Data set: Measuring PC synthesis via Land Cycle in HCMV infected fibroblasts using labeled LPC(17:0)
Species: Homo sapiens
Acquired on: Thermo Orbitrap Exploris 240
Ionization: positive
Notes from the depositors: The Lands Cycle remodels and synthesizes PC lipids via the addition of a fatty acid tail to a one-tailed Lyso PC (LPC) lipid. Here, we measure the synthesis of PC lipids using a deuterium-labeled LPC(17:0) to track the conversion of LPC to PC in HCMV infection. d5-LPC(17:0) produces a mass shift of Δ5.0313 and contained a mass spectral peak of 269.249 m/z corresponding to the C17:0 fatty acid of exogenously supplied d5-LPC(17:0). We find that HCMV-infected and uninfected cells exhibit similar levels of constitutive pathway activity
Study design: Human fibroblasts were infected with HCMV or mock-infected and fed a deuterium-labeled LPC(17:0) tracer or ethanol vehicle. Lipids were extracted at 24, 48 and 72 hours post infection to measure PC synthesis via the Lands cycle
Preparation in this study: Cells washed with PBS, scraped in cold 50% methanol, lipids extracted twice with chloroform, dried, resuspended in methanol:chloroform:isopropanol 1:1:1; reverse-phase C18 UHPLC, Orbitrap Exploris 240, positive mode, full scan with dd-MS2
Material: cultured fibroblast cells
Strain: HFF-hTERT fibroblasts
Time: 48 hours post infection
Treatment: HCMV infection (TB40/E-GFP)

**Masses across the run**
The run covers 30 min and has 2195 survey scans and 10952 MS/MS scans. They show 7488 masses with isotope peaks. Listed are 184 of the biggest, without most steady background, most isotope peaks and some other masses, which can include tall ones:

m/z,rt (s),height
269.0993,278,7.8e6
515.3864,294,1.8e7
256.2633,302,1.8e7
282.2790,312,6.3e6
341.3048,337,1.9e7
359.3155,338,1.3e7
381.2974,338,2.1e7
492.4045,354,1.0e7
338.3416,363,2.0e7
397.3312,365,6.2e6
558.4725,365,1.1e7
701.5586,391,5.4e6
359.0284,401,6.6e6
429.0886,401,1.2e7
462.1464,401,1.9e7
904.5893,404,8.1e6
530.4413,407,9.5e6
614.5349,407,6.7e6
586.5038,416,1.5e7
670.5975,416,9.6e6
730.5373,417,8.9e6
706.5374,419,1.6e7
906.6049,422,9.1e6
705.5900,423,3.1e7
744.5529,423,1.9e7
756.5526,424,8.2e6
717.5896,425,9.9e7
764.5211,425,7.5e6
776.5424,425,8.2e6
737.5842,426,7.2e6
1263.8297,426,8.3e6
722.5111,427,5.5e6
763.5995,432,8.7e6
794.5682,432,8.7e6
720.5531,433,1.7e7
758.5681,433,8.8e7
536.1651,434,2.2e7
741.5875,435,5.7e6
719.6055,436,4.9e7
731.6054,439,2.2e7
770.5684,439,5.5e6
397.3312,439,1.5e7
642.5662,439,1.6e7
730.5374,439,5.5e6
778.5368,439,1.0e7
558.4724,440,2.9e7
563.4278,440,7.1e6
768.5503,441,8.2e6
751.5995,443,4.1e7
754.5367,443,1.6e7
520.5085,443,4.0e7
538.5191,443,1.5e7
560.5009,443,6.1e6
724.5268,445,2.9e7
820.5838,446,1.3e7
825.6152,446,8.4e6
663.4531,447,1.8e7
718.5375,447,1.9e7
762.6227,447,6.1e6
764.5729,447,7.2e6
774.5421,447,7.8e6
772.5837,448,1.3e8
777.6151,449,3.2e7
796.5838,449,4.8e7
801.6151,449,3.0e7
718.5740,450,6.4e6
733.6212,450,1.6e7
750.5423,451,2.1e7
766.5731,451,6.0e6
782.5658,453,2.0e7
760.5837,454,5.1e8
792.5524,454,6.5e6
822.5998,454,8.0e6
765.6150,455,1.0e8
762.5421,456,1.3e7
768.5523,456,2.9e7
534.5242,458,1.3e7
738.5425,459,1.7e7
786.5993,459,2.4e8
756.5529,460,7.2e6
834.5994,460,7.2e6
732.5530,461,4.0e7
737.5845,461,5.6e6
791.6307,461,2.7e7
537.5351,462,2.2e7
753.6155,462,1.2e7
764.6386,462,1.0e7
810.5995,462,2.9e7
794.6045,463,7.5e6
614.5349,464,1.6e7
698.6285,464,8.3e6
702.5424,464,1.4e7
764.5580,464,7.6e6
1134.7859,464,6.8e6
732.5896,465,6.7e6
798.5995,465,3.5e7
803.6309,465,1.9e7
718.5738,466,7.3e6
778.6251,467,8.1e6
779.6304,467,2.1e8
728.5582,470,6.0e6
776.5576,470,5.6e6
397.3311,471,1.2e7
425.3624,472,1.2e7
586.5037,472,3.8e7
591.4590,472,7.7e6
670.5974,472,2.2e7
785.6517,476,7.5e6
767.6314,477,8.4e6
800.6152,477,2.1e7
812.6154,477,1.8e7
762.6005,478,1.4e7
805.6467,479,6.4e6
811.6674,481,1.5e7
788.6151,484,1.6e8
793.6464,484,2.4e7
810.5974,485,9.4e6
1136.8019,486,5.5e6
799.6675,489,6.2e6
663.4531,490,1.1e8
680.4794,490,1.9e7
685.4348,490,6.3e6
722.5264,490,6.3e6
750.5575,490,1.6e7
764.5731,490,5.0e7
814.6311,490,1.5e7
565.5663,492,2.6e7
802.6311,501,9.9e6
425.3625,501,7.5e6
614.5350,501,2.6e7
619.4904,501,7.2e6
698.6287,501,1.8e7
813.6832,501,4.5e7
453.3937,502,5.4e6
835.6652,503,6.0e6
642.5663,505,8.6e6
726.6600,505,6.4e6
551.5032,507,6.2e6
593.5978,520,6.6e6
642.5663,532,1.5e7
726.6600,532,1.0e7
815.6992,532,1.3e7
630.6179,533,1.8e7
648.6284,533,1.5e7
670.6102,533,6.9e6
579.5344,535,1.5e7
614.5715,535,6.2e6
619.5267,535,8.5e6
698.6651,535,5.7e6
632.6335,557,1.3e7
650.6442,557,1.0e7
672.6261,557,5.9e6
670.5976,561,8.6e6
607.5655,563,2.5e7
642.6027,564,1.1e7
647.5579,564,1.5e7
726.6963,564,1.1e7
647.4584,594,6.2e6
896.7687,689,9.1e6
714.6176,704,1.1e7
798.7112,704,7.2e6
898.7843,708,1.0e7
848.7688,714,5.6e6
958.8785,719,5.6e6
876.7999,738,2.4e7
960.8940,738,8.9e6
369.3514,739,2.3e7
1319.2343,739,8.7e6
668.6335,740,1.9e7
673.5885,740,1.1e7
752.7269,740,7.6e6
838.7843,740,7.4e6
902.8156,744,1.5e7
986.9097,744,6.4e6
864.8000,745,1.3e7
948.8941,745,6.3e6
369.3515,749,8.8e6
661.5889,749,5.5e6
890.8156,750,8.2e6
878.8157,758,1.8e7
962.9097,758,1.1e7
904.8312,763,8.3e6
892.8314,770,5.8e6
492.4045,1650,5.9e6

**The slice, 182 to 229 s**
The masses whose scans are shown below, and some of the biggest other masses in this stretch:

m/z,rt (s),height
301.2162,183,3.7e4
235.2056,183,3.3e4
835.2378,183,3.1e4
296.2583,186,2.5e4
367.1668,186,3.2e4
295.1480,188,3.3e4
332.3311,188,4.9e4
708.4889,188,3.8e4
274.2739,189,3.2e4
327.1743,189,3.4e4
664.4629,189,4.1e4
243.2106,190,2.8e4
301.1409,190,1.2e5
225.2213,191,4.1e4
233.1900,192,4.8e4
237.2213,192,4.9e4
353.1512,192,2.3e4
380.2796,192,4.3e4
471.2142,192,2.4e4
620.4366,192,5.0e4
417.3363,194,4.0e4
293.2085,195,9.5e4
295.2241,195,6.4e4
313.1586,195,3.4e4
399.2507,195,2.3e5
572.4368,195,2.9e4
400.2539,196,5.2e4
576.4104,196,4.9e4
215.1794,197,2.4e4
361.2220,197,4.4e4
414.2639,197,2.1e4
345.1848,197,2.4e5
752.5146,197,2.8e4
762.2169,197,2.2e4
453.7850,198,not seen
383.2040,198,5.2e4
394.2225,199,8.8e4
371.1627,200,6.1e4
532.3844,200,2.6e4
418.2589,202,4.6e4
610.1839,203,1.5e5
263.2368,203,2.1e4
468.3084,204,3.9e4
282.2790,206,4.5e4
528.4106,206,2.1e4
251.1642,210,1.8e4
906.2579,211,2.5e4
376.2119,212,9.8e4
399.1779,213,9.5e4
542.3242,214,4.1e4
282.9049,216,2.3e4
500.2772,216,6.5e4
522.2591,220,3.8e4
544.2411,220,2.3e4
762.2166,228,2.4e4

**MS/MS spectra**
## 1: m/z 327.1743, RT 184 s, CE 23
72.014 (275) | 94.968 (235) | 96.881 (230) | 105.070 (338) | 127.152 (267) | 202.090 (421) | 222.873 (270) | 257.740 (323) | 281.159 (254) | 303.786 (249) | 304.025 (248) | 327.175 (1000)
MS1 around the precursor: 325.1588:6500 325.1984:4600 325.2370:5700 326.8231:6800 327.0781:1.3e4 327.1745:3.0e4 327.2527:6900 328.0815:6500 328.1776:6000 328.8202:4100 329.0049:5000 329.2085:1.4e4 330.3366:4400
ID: Ion formula probably C24H23O+. Possibly formed in the source.

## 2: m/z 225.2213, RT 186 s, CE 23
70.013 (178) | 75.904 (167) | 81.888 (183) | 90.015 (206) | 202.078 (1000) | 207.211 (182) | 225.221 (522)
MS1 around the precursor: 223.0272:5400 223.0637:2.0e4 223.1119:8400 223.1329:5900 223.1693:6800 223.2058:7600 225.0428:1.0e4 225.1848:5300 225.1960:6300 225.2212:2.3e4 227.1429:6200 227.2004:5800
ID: Ion formula probably C15H29O+. A better scan would help confirm this.

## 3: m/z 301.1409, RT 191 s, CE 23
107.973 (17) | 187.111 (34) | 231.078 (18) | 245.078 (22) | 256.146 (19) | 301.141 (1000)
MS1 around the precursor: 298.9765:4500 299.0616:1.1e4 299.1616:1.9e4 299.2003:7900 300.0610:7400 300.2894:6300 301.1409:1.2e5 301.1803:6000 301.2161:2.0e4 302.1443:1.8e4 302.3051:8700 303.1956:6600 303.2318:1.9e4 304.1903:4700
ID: The ion is C16H22NaO4+. Confidence 0.95.
Chance of each structure for C16H22O4 [M+Na]+:
  Dibutyl phthalate, CCCCOC(=O)c1ccccc1C(=O)OCCCC (43%)
  not listed (57%)
Peak formulas, by exact mass:
  301.141 = C16H22NaO4+ precursor
  245.078 = C12H14NaO4+ loss of C4H8
  187.111 = C13H15O+

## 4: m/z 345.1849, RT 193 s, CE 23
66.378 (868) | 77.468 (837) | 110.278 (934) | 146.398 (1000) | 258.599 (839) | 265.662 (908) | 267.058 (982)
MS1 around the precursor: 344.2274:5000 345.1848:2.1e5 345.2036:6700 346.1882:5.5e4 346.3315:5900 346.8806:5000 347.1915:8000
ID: Ion formula probably C24H25O2+. A better scan would help confirm this.

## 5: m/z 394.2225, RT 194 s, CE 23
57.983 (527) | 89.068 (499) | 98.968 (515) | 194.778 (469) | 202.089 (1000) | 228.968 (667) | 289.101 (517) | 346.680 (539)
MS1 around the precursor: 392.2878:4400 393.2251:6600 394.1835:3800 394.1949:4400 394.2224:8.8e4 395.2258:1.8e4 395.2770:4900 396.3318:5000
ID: Ion formula probably C21H32NO6+. This ion alone may not settle the call. Some main peaks are unassigned, so the spectrum may be mixed.

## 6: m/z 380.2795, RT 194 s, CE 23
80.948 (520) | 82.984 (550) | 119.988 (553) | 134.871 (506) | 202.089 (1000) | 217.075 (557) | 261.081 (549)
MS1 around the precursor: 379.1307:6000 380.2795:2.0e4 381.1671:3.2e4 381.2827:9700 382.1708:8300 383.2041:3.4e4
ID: Ion formula probably C22H38NO4+. A better scan would help confirm this. Some main peaks are unassigned, so the spectrum may be mixed.

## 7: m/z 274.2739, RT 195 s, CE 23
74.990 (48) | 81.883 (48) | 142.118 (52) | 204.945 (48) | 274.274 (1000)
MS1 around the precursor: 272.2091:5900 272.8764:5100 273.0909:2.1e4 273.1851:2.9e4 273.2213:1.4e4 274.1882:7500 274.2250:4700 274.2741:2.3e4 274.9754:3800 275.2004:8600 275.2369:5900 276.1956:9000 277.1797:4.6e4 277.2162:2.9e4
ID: Ion formula probably C16H36NO2+.

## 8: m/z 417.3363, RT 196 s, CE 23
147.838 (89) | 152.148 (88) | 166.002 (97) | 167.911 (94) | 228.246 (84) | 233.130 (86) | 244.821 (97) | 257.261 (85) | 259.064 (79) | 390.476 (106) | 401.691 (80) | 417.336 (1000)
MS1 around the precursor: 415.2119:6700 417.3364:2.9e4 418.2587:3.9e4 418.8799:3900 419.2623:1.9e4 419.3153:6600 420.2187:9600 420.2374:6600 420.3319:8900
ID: Ion formula probably C27H45O3+. A better scan would help confirm this.

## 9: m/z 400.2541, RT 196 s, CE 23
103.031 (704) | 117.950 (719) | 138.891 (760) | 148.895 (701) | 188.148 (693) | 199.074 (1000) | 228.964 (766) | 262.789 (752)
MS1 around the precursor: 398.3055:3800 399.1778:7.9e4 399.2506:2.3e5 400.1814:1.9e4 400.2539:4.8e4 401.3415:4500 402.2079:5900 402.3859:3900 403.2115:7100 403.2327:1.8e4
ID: Ion formula probably C18H40O7P+. The selected precursor is its M+1 isotope peak.

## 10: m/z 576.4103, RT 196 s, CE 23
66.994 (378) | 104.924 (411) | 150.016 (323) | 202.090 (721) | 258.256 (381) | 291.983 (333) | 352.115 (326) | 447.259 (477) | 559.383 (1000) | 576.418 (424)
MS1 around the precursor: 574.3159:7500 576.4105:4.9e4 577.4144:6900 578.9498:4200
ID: Likely formula C30H54O9 ([M+NH4]+, ion C30H58NO9+). Confidence 0.92. Likely class: Benzene and substituted derivatives. A better scan would help confirm this.
Chance of each structure for C30H54O9 [M+NH4]+:
  Anapoe-X-114, CC(C)(C)CC(C)(C)c1ccc(OCCOCCOCCOCCOCCOCCOCCOCCO)cc1 (44%)
  CCCCCCCCc1ccc(OCCOCCOCCOCCOCCOCCOCCOCCO)cc1 (3%)
  not listed (53%)
Peak formulas, by exact mass:
  559.383 = C30H55O9+ loss of NH3
  447.259 = C22H39O9+

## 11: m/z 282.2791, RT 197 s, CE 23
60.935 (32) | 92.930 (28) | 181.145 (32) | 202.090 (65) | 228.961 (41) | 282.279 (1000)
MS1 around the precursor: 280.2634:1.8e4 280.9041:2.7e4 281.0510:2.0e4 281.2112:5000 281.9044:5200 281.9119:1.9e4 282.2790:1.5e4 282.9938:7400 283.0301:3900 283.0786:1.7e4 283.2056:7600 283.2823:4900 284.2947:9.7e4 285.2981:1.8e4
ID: Ion formula probably C18H36NO+. The spectrum may be mixed.

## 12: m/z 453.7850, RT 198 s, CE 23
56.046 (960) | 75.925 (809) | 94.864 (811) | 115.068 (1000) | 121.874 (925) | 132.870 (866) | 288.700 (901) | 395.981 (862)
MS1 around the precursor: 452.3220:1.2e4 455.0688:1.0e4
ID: Reads as inorganic or metal-containing ion. Confidence 0.65.

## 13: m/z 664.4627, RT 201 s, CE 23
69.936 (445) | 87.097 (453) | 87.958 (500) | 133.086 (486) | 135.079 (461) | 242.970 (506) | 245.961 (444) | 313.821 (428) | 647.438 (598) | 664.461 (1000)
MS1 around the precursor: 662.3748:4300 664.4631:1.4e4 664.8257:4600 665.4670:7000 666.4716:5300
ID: The ion is C34H66NO11+. A better scan would help confirm this. Some main peaks are unassigned, so the spectrum may be mixed.

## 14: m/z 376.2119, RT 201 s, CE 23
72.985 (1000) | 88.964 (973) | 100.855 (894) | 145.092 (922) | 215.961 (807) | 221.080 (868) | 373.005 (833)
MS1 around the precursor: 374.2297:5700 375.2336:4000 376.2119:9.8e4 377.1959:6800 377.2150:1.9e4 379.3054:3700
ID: Ion formula probably C21H30NO5+. This ion alone may not settle the call. Some main peaks are unassigned, so the spectrum may be mixed.

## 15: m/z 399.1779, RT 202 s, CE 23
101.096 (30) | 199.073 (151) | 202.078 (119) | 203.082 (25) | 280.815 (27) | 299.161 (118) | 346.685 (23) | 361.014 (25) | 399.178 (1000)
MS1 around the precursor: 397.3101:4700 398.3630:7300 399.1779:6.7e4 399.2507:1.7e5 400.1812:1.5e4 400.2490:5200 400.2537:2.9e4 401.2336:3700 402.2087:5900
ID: Ion formula probably C21H28NaO6+. A better scan would help confirm this. Confidence 0.84. The spectrum may be mixed.
Peak formulas, by exact mass:
  399.178 = C21H28NaO6+ precursor
  299.161 = C17H24NaO3+
  202.078 = C16H10+•
  199.073 = C11H12NaO2+
  101.096 = C6H13O+

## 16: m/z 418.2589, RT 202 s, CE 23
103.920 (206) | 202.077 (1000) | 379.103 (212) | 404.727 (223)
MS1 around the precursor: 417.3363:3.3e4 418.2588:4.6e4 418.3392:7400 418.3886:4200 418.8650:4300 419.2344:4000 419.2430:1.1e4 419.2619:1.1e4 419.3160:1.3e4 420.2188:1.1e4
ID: Ion formula probably C24H36NO5+. Confidence 0.60.
Peak formulas, by exact mass:
  202.077 = C16H10+•

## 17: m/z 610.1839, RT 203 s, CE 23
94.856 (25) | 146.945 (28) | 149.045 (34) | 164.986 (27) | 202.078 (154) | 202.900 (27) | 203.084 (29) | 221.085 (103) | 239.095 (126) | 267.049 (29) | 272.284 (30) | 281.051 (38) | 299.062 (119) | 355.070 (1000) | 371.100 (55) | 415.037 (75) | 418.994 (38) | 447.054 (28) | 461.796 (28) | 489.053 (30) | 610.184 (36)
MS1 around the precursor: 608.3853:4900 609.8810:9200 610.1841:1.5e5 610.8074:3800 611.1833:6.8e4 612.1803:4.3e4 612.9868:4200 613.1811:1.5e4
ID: Reads as siloxane background ion. Confidence 0.95.

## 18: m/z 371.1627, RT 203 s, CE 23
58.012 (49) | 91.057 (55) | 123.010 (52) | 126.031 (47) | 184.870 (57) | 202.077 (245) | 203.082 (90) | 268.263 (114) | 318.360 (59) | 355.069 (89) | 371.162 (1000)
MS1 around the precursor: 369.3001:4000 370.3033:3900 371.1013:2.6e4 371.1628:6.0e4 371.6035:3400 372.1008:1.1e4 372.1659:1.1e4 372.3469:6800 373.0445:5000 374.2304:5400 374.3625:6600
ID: Reads as siloxane background ion. A better scan would help confirm this. Confidence 0.93.

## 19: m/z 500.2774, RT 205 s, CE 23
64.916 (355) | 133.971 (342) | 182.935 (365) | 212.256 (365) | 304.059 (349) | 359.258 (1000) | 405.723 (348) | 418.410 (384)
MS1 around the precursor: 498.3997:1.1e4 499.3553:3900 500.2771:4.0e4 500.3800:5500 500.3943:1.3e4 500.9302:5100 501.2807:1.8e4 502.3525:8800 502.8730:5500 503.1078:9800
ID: lysophosphatidylethanolamine; LPE 20:5; C25H42NO7P; [M+H]+.
Peak formulas, by exact mass:
  359.258 = C23H35O3+
  304.059 = C11H15NO7P+

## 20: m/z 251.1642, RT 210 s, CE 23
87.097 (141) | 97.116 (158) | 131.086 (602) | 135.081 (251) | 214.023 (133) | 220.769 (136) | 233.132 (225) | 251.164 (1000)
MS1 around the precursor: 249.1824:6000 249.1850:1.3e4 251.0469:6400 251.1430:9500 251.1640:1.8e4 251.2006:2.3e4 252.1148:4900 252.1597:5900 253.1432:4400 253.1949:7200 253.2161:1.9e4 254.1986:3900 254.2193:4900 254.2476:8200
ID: Ion formula probably C15H23O3+. Confidence 0.79. The spectrum may be mixed.
Peak formulas, by exact mass:
  251.164 = C15H23O3+ precursor
  135.081 = C9H11O+
  131.086 = C10H11+

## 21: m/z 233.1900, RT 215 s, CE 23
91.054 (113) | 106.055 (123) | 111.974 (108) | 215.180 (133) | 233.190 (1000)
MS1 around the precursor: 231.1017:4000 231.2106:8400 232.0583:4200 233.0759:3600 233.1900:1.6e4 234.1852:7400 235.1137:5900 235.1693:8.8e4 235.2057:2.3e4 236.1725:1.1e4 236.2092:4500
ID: The ion is C16H25O+. Confidence 0.95.
Chance of each structure for C16H24O [M+H]+:
  4-tert-butyl-1-phenylcyclohexan-1-ol, CC(C)(C)C1CCC(O)(c2ccccc2)CC1 (9%)
  10-phenyldecanal, O=CCCCCCCCCCc1ccccc1 (4%)
  not listed (87%)
Peak formulas, by exact mass:
  233.190 = C16H25O+ precursor
  215.180 = C16H23+ loss of H2O
  91.054 = C7H7+

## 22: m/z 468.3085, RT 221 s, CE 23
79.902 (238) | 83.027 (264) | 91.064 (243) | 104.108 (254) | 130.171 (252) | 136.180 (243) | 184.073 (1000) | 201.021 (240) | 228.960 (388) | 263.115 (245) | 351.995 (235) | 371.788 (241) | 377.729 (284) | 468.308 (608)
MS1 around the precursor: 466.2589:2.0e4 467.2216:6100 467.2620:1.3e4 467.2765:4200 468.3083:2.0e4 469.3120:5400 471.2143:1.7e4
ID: Fragments are those of a lysophosphatidylcholine. Mass fits LPC 14:0, C22H46NO7P, as [M+H]+.
Peak formulas, by exact mass:
  468.308 = C22H47NO7P+ precursor
  184.073 = C5H15NO4P+
  104.108 = C5H14NO+

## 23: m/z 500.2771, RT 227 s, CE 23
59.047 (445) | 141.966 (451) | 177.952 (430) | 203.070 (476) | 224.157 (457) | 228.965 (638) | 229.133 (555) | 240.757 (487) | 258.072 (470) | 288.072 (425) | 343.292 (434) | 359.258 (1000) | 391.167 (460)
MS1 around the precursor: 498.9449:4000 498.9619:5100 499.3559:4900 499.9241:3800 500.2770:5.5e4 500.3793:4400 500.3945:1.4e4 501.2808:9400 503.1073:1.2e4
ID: Fragments are those of a lysophosphatidylethanolamine. Mass fits LPE 20:5, C25H42NO7P, as [M+H]+.
Peak formulas, by exact mass:
  359.258 = C23H35O3+
  203.070 = C12H11O3+

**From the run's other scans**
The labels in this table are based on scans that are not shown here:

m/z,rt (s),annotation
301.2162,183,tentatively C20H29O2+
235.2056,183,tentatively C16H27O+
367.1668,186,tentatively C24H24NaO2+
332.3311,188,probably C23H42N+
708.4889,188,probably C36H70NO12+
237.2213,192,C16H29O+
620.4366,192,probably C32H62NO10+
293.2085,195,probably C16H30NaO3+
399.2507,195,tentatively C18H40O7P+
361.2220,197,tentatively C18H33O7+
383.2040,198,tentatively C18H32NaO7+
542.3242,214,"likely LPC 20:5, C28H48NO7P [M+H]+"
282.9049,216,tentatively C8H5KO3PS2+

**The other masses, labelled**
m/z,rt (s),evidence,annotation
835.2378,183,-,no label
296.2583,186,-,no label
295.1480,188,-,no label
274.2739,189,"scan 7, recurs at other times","tentatively C16H36NO2+ (perhaps background, or a peak's tail)"
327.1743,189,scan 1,tentatively C24H23O+
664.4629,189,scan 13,probably C34H66NO11+ (the spectrum may be mixed)
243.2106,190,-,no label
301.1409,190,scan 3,C16H22NaO4+
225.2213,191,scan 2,tentatively C15H29O+
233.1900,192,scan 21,C16H25O+
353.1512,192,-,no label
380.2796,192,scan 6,tentatively C22H38NO4+ (the spectrum may be mixed)
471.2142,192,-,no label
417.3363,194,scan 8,tentatively C27H45O3+
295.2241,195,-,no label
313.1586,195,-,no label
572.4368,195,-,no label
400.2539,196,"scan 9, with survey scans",probably an isotope peak of 399.2507
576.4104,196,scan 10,probably C30H54O9 [M+NH4]+
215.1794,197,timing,probably an in-source fragment of the molecule that gives 233.1900 (C16H25O+)
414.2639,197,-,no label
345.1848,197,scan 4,tentatively C24H25O2+
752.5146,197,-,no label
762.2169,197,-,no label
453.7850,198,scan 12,"probably an inorganic or metal-containing ion (not in the survey scan, so doubtful)"
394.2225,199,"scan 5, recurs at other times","tentatively C21H32NO6+ (the spectrum may be mixed) (perhaps background, or a peak's tail)"
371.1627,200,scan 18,probably a siloxane background ion
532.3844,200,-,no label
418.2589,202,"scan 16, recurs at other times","tentatively C24H36NO5+ (perhaps background, or a peak's tail)"
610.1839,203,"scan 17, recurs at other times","probably a siloxane background ion (perhaps background, or a peak's tail)"
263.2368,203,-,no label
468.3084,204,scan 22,"LPC 14:0, C22H46NO7P [M+H]+"
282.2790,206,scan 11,tentatively C18H36NO+ (the spectrum may be mixed)
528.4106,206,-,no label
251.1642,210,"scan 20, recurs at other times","tentatively C15H23O3+ (the spectrum may be mixed) (perhaps background, or a peak's tail)"
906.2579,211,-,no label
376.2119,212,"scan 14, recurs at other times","tentatively C21H30NO5+ (the spectrum may be mixed) (perhaps background, or a peak's tail)"
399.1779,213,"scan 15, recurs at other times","tentatively C21H28NaO6+ (the spectrum may be mixed) (perhaps background, or a peak's tail)"
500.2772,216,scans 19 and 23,"LPE 20:5, C25H42NO7P [M+H]+"
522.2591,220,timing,probably [M+Na]+ of the molecule that gives 500.2772 (LPE 20:5)
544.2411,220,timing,probably [M+2Na-H]+ of the molecule that gives 500.2772 (LPE 20:5)
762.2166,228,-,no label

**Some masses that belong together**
- At 216 s, 3 masses probably come from one molecule, LPE 20:5 (C25H42NO7P): 500.2772 [M+H]+, 522.2591 [M+Na]+ and 544.2411 [M+2Na-H]+.